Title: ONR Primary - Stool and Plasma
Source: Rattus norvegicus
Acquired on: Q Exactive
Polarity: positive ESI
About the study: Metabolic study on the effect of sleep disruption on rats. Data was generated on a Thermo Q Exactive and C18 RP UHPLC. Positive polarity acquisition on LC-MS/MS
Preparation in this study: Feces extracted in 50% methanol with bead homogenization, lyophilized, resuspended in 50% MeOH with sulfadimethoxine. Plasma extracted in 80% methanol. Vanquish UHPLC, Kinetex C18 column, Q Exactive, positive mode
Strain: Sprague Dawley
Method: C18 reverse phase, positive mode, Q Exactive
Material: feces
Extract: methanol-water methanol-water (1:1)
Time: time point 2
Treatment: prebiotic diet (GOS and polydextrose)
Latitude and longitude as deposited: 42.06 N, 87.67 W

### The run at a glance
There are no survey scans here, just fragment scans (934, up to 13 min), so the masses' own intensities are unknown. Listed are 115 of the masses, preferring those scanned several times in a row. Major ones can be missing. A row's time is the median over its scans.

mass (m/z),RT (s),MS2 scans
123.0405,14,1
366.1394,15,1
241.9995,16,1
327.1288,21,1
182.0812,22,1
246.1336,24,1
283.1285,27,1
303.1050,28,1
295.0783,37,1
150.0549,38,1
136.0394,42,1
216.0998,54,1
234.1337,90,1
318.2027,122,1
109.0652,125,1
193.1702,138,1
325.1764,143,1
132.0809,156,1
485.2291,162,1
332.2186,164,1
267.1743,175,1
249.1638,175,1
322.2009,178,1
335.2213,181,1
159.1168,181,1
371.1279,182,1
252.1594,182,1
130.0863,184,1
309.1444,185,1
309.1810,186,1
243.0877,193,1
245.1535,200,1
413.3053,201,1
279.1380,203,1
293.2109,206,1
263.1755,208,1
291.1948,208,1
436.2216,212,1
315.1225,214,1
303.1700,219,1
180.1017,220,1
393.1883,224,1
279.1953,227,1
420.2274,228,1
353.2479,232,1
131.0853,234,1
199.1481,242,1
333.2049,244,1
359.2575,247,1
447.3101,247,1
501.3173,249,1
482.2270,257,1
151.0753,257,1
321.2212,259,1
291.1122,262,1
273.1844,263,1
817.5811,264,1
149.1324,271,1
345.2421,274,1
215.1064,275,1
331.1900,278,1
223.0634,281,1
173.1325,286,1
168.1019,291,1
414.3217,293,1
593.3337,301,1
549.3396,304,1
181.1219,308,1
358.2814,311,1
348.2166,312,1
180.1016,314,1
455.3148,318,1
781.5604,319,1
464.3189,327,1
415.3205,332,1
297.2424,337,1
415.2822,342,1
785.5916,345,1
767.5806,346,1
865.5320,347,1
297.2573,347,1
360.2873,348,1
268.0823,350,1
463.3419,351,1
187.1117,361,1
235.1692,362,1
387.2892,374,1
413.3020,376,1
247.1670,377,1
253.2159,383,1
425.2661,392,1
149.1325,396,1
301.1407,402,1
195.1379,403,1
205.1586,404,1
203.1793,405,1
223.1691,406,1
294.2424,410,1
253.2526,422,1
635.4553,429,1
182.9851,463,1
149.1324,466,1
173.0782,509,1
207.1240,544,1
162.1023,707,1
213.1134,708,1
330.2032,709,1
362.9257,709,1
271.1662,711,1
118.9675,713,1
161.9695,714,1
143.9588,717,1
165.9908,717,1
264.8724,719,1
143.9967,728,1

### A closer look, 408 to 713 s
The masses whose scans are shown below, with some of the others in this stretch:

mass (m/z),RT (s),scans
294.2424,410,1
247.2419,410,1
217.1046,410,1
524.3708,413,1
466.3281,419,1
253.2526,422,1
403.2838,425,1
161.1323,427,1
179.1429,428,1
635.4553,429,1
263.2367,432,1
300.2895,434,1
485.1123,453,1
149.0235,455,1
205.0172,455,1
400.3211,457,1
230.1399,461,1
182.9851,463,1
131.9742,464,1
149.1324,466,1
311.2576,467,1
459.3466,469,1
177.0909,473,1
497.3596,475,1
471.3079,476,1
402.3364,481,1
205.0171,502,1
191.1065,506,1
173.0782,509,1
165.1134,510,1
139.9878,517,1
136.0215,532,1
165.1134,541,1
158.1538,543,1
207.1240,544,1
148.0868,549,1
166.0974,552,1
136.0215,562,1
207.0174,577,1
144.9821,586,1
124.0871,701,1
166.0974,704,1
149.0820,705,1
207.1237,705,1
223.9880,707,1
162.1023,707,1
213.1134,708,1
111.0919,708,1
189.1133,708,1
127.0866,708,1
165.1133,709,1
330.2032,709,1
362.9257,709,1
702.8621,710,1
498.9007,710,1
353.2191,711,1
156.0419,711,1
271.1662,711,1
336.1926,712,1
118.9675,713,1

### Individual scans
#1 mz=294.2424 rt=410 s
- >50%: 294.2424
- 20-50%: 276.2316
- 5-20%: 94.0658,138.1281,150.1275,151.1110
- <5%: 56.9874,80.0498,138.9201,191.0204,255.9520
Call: Ion C18H32NO2+, likely [M+H]+ of C18H31NO2; structure open.

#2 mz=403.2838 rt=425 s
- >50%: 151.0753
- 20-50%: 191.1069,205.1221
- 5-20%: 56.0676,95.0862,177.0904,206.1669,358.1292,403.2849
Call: Ion formula C25H39O4+; adduct and structure open. (p = 1.00).
Fragment ions: 95.0862: C7H11+ | 151.0753: C9H11O2+ | 177.0904: C11H13O2+ | 191.1069: C12H15O2+ | 205.1221: C13H17O2+ | 403.2849: C25H39O4+ (precursor)

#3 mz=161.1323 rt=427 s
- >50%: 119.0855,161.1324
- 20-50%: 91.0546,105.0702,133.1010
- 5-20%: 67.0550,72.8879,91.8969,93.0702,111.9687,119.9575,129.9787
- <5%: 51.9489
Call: Ion formula C12H17+; adduct and structure open. (p = 1.00).
Fragment ions: 67.0550: C5H7+ (loss of C7H10) | 91.0546: C7H7+ (loss of C5H10) | 93.0702: C7H9+ (loss of C5H8) | 105.0702: C8H9+ (loss of C4H8) | 119.0855: C9H11+ (loss of C3H6) | 133.1010: C10H13+ (loss of C2H4) | 161.1324: C12H17+ (precursor)

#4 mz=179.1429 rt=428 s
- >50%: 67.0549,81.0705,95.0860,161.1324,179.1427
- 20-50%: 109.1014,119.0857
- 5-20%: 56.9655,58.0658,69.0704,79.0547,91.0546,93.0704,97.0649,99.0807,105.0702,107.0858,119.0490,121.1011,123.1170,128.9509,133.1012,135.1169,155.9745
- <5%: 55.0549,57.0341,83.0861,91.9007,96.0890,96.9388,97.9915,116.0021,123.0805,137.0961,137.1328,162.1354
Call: Ion formula C12H19O+; adduct and structure open. (p = 1.00).
Fragment ions: 55.0549: C4H7+ | 57.0341: C3H5O+ | 67.0549: C5H7+ | 69.0704: C5H9+ | 79.0547: C6H7+ | 81.0705: C6H9+ (loss of C6H10O) | 83.0861: C6H11+ (loss of C6H8O) | 91.0546: C7H7+ (loss of C5H12O) | 93.0704: C7H9+ (loss of C5H10O) | 95.0860: C7H11+ (loss of C5H8O) | 97.0649: C6H9O+ (loss of C6H10) | 99.0807: C6H11O+ (loss of C6H8) | 105.0702: C8H9+ (loss of C4H10O) | 107.0858: C8H11+ (loss of C4H8O) | 109.1014: C8H13+ (loss of C4H6O) | 119.0857: C9H11+ (loss of C3H8O) | 121.1011: C9H13+ (loss of C3H6O) | 123.0805: C8H11O+ (loss of C4H8) | 123.1170: C9H15+ (loss of C3H4O) | 133.1012: C10H13+ (loss of C2H6O) | 135.1169: C10H15+ (loss of C2H4O) | 161.1324: C12H17+ (loss of H2O) | 179.1427: C12H19O+ (precursor)

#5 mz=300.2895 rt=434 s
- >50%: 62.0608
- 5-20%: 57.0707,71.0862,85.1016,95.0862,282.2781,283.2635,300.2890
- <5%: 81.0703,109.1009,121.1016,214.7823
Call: [M+H]+ of Palmitoylethanolamide (C18H37NO2); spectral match. CCCCCCCCCCCCCCCC(=O)NCCO The spectrum does not place double bonds or branches. Class: Carboximidic acids and derivatives.
Fragment ions: 57.0707: C4H9+ | 62.0608: C2H8NO+ | 71.0862: C5H11+ | 81.0703: C6H9+ | 85.1016: C6H13+ | 95.0862: C7H11+ | 109.1009: C8H13+ | 283.2635: C18H35O2+ (loss of NH3) | 300.2890: C18H38NO2+ (precursor)

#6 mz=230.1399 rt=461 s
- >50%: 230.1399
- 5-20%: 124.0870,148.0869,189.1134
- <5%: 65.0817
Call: Ion formula C12H16N5+; adduct and structure open. (p = 0.94).
Fragment ions: 124.0870: C6H10N3+ | 148.0869: C8H10N3+ (loss of C4H6N2) | 189.1134: C10H13N4+ (loss of C2H3N) | 230.1399: C12H16N5+ (precursor)

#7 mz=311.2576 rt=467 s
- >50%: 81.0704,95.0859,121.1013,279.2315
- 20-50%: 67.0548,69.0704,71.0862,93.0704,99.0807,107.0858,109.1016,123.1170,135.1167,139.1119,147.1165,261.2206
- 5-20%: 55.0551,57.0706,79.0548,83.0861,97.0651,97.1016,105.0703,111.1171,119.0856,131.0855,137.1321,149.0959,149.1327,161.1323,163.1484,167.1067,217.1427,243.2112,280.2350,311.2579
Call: Ion formula C19H35O3+; adduct and structure open. (p = 1.00).
Fragment ions: 55.0551: C4H7+ | 57.0706: C4H9+ | 67.0548: C5H7+ | 69.0704: C5H9+ | 71.0862: C5H11+ | 79.0548: C6H7+ | 81.0704: C6H9+ | 83.0861: C6H11+ | 93.0704: C7H9+ | 95.0859: C7H11+ | 97.0651: C6H9O+ | 97.1016: C7H13+ | 99.0807: C6H11O+ | 105.0703: C8H9+ | 107.0858: C8H11+ | 109.1016: C8H13+ | 111.1171: C8H15+ | 119.0856: C9H11+ | 121.1013: C9H13+ | 123.1170: C9H15+ | 131.0855: C10H11+ | 135.1167: C10H15+ | 137.1321: C10H17+ | 139.1119: C9H15O+ | 147.1165: C11H15+ | 149.0959: C10H13O+ | 149.1327: C11H17+ | 161.1323: C12H17+ | 163.1484: C12H19+ | 167.1067: C10H15O2+ | 243.2112: C18H27+ | 279.2315: C18H31O2+ (loss of CH4O) | 311.2579: C19H35O3+ (precursor)

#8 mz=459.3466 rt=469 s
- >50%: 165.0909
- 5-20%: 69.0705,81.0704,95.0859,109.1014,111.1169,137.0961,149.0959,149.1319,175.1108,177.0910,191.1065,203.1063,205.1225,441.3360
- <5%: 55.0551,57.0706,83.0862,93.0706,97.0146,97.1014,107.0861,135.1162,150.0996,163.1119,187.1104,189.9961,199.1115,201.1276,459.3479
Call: Ion formula C29H47O4+; adduct and structure open. (p = 1.00). Likely class: Prenol lipids.
Fragment ions: 55.0551: C4H7+ | 69.0705: C5H9+ | 81.0704: C6H9+ | 83.0862: C6H11+ | 95.0859: C7H11+ | 97.1014: C7H13+ | 107.0861: C8H11+ | 109.1014: C8H13+ | 111.1169: C8H15+ | 137.0961: C9H13O+ | 149.0959: C10H13O+ | 149.1319: C11H17+ | 165.0909: C10H13O2+ | 177.0910: C11H13O2+ | 191.1065: C12H15O2+ | 203.1063: C13H15O2+ | 205.1225: C13H17O2+ | 441.3360: C29H45O3+ (loss of H2O) | 459.3479: C29H47O4+ (precursor)

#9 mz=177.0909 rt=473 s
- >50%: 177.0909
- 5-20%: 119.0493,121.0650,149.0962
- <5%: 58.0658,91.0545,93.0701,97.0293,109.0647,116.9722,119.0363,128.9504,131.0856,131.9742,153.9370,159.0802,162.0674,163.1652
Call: Ion formula C11H13O2+; adduct and structure open. (p = 1.00).
Fragment ions: 91.0545: C7H7+ (loss of C4H6O2) | 93.0701: C7H9+ (loss of C4H4O2) | 97.0293: C5H5O2+ (loss of C6H8) | 109.0647: C7H9O+ (loss of C4H4O) | 119.0493: C8H7O+ (loss of C3H6O) | 121.0650: C8H9O+ (loss of C3H4O) | 131.0856: C10H11+ (loss of CH2O2) | 149.0962: C10H13O+ (loss of CO) | 159.0802: C11H11O+ (loss of H2O) | 162.0674: C10H10O2+• | 177.0909: C11H13O2+ (precursor)

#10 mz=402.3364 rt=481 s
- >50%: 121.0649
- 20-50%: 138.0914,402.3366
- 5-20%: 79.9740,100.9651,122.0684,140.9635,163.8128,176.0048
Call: Tentatively the lipid FA 18:1 amide of tyramine (C26H43NO2, [M+H]+). (p = 0.56).
Fragment ions: 121.0649: C8H9O+ | 138.0914: C8H12NO+ | 402.3366: C26H44NO2+ (precursor)

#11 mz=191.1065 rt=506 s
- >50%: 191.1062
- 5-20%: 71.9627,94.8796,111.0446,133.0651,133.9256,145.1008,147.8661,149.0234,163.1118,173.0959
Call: Ion C12H15O2+, likely [M+H]+ of C12H14O2; structure open. (p = 0.95).
Chance of each structure for C12H14O2 [M+H]+: 0.46 Ligustilide, CCCC=C1OC(=O)C2=C1CCC=C2 | 0.06 2-cyclopentyl-5-methylcyclohexa-2,5-diene-1,4-dione, CC1=CC(=O)C(C2CCCC2)=CC1=O | 0.04 3,8a-dimethyl-5,8-dihydro-4aH-naphthalene-1,4-dione, CC1=CC(=O)C2(C)CC=CCC2C1=O | 0.44 other
Fragment ions: 111.0446: C6H7O2+ (loss of C6H8) | 133.0651: C9H9O+ (loss of C3H6O) | 145.1008: C11H13+ (loss of CH2O2) | 163.1118: C11H15O+ (loss of CO) | 173.0959: C12H13O+ (loss of H2O) | 191.1062: C12H15O2+ (precursor)

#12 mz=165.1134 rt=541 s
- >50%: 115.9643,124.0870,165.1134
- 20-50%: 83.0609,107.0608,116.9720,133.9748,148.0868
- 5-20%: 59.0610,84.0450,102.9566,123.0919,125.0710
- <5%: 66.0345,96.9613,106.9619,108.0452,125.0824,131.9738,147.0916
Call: Tentative composition C8H13N4+. (p = 0.88).
Fragment ions: 59.0610: C2H7N2+ | 66.0345: C4H4N+ (loss of C4H9N3) | 83.0609: C4H7N2+ (loss of C4H6N2) | 107.0608: C6H7N2+ (loss of C2H6N2) | 123.0919: C7H11N2+ (loss of CH2N2) | 124.0870: C6H10N3+ (loss of C2H3N) | 125.0824: C5H9N4+ (loss of C3H4) | 148.0868: C8H10N3+ (loss of NH3) | 165.1134: C8H13N4+ (precursor)

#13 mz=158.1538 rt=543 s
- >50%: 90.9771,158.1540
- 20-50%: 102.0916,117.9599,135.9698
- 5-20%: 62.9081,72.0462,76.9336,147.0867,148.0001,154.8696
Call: Ion C9H20NO+, likely [M+H]+ of C9H19NO; structure open.

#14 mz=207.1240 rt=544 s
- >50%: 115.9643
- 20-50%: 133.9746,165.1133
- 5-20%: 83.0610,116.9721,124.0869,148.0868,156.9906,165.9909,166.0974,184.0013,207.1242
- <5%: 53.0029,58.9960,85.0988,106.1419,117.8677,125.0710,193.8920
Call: Ion formula C10H15N4O+; adduct and structure open. This scan alone may not settle the call. Some main peaks are unassigned, so the spectrum may be mixed.

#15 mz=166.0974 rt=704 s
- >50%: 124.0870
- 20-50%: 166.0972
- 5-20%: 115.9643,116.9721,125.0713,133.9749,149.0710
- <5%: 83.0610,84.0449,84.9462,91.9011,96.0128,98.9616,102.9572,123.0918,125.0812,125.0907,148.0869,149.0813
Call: Ion C8H12N3O+, likely [M+H]+ of C8H11N3O; structure open. (p = 0.96). Likely class: Organonitrogen compounds.
Chance of each structure for C8H11N3O [M+H]+: 0.05 N-(4,6-dimethylpyrimidin-2-yl)acetamide, CC(=O)Nc1nc(C)cc(C)n1 | 0.05 N-(2,5-dimethylpyrimidin-4-yl)acetamide, CC(=O)Nc1nc(C)ncc1C (in silico) | 0.90 other
Fragment ions: 124.0870: C6H10N3+ (loss of C2H2O) | 125.0713: C6H9N2O+ (loss of C2H3N) | 149.0710: C8H9N2O+ (loss of NH3) | 166.0972: C8H12N3O+ (precursor)

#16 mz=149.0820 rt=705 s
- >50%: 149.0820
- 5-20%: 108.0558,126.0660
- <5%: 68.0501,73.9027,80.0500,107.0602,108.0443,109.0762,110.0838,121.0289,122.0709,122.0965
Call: Ion formula C7H9N4+; adduct and structure open. (p = 1.00).
Fragment ions: 68.0501: C4H6N+ (loss of C3H3N3) | 80.0500: C5H6N+ (loss of C2H3N3) | 107.0602: C6H7N2+ (loss of CH2N2) | 108.0558: C5H6N3+ (loss of C2H3N) | 109.0762: C6H9N2+ (loss of CN2) | 122.0709: C6H8N3+ (loss of HCN) | 149.0820: C7H9N4+ (precursor)

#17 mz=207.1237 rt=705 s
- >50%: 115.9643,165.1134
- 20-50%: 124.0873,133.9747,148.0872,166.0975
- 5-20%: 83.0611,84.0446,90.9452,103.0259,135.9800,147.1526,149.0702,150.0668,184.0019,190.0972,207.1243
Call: Ion formula C10H15N4O+; adduct and structure open. (p = 0.95).
Fragment ions: 83.0611: C4H7N2+ | 84.0446: C4H6NO+ | 124.0873: C6H10N3+ (loss of C4H5NO) | 148.0872: C8H10N3+ (loss of C2H5NO) | 150.0668: C7H8N3O+ (loss of C3H7N) | 165.1134: C8H13N4+ (loss of C2H2O) | 166.0975: C8H12N3O+ (loss of C2H3N) | 190.0972: C10H12N3O+ (loss of NH3) | 207.1243: C10H15N4O+ (precursor)

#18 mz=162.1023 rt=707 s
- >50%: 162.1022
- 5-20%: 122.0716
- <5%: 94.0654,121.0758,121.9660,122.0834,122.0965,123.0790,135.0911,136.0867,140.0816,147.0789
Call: Ion formula C9H12N3+; adduct and structure open. (p = 1.00).
Fragment ions: 94.0654: C6H8N+ (loss of C3H4N2) | 121.0758: C7H9N2+ (loss of C2H3N) | 122.0716: C6H8N3+ (loss of C3H4) | 122.0834: C7H10N2+• | 122.0965: C8H12N+ (loss of CN2) | 123.0790: C6H9N3+• | 135.0911: C8H11N2+ (loss of HCN) | 136.0867: C7H10N3+ (loss of C2H2) | 147.0789: C8H9N3+• | 162.1022: C9H12N3+ (precursor)

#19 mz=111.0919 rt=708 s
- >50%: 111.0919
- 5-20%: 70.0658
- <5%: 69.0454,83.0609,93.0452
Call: Ion formula C6H11N2+; adduct and structure open. (p = 1.00).
Fragment ions: 69.0454: C3H5N2+ (loss of C3H6) | 70.0658: C4H8N+ (loss of C2H3N) | 83.0609: C4H7N2+ (loss of C2H4) | 111.0919: C6H11N2+ (precursor)

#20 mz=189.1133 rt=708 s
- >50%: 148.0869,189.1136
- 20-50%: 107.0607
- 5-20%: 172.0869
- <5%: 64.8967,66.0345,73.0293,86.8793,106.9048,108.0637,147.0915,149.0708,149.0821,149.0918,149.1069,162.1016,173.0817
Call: Ion formula C10H13N4+; adduct and structure open. (p = 0.99).
Fragment ions: 66.0345: C4H4N+ | 107.0607: C6H7N2+ (loss of C4H6N2) | 147.0915: C9H11N2+ (loss of CH2N2) | 148.0869: C8H10N3+ (loss of C2H3N) | 149.0821: C7H9N4+ (loss of C3H4) | 172.0869: C10H10N3+ (loss of NH3) | 189.1136: C10H13N4+ (precursor)

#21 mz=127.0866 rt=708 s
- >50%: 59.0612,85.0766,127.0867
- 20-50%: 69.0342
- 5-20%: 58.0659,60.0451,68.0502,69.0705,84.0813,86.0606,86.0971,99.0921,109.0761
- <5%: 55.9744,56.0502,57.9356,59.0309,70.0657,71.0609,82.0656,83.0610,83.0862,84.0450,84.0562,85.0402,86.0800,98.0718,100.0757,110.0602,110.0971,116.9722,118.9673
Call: Ion C6H11N2O+, likely [M+H]+ of C6H10N2O; structure open. (p = 0.91).
Chance of each structure for C6H10N2O [M+H]+: 0.45 2,4-dimethyl-4,5-dihydro-1H-pyrimidin-6-one, CC1=NC(C)CC(=O)N1 | 0.06 2-methyl-1,4,5,6-tetrahydro-1,3-diazepin-7-one, CC1=NCCCC(=O)N1 | 0.49 other
Fragment ions: 58.0659: C3H8N+ (loss of C3H3NO) | 59.0612: C2H7N2+ (loss of C4H4O) | 60.0451: C2H6NO+ (loss of C4H5N) | 68.0502: C4H6N+ (loss of C2H5NO) | 69.0342: C4H5O+ (loss of C2H6N2) | 69.0705: C5H9+ (loss of CH2N2O) | 82.0656: C5H8N+ (loss of CH3NO) | 83.0610: C4H7N2+ (loss of C2H4O) | 84.0813: C5H10N+ (loss of HNCO) | 85.0766: C4H9N2+ (loss of C2H2O) | 86.0606: C4H8NO+ (loss of C2H3N) | 99.0921: C5H11N2+ (loss of CO) | 109.0761: C6H9N2+ (loss of H2O) | 110.0602: C6H8NO+ (loss of NH3) | 127.0867: C6H11N2O+ (precursor)

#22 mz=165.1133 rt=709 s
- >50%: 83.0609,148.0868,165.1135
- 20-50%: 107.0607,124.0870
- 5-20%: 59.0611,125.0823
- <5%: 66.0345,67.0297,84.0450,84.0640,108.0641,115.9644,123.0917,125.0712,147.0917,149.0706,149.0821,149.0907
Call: Ion formula C8H13N4+; adduct and structure open. (p = 1.00).
Fragment ions: 59.0611: C2H7N2+ | 66.0345: C4H4N+ (loss of C4H9N3) | 83.0609: C4H7N2+ (loss of C4H6N2) | 107.0607: C6H7N2+ (loss of C2H6N2) | 123.0917: C7H11N2+ (loss of CH2N2) | 124.0870: C6H10N3+ (loss of C2H3N) | 125.0823: C5H9N4+ (loss of C3H4) | 148.0868: C8H10N3+ (loss of NH3) | 165.1135: C8H13N4+ (precursor)

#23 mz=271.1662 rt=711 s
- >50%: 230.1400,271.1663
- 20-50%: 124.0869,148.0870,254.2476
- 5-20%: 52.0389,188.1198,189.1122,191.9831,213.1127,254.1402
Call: Ion formula C14H19N6+; adduct and structure open. Another ion of the same compound would help confirm this. (p = 0.97).
Fragment ions: 124.0869: C6H10N3+ | 148.0870: C8H10N3+ | 230.1400: C12H16N5+ (loss of C2H3N) | 254.1402: C14H16N5+ (loss of NH3) | 271.1663: C14H19N6+ (precursor)

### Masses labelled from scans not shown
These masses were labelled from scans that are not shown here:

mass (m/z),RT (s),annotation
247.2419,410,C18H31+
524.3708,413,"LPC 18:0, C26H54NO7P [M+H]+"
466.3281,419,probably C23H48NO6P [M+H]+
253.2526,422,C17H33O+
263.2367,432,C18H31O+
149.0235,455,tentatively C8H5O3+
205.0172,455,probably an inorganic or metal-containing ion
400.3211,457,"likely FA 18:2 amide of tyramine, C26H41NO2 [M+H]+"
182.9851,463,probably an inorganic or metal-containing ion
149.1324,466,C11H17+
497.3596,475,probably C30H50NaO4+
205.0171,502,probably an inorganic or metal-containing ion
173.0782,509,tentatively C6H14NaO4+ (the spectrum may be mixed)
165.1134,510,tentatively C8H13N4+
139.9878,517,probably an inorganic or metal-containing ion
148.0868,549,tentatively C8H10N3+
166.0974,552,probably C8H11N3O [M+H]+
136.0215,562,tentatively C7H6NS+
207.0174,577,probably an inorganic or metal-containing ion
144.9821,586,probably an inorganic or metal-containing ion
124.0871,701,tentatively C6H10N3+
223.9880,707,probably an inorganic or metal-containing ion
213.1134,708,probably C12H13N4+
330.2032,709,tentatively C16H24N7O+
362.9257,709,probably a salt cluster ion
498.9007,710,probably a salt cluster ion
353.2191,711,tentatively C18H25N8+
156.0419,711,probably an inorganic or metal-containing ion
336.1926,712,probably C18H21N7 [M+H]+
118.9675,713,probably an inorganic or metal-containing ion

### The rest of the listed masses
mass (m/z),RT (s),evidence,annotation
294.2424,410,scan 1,probably C18H31NO2 [M+H]+
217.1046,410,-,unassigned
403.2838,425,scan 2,C25H39O4+
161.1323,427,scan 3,C12H17+
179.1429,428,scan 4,C12H19O+
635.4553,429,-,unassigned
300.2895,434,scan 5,"putatively Palmitoylethanolamide or an isomer, C18H37NO2 [M+H]+"
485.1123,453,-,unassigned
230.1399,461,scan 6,C12H16N5+
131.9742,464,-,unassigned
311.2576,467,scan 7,C19H35O3+
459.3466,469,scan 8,C29H47O4+
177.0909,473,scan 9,C11H13O2+
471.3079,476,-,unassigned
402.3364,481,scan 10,"tentatively FA 18:1 amide of tyramine, C26H43NO2 [M+H]+"
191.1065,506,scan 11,probably C12H14O2 [M+H]+
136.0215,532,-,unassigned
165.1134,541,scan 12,tentatively C8H13N4+
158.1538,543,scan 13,probably C9H19NO [M+H]+
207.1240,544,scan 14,probably C10H15N4O+ (the spectrum may be mixed)
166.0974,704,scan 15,probably C8H11N3O [M+H]+
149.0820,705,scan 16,C7H9N4+
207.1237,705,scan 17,C10H15N4O+
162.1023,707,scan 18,C9H12N3+
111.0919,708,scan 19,C6H11N2+
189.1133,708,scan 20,C10H13N4+
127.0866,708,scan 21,probably C6H10N2O [M+H]+
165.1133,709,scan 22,C8H13N4+
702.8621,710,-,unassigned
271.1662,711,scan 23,probably C14H19N6+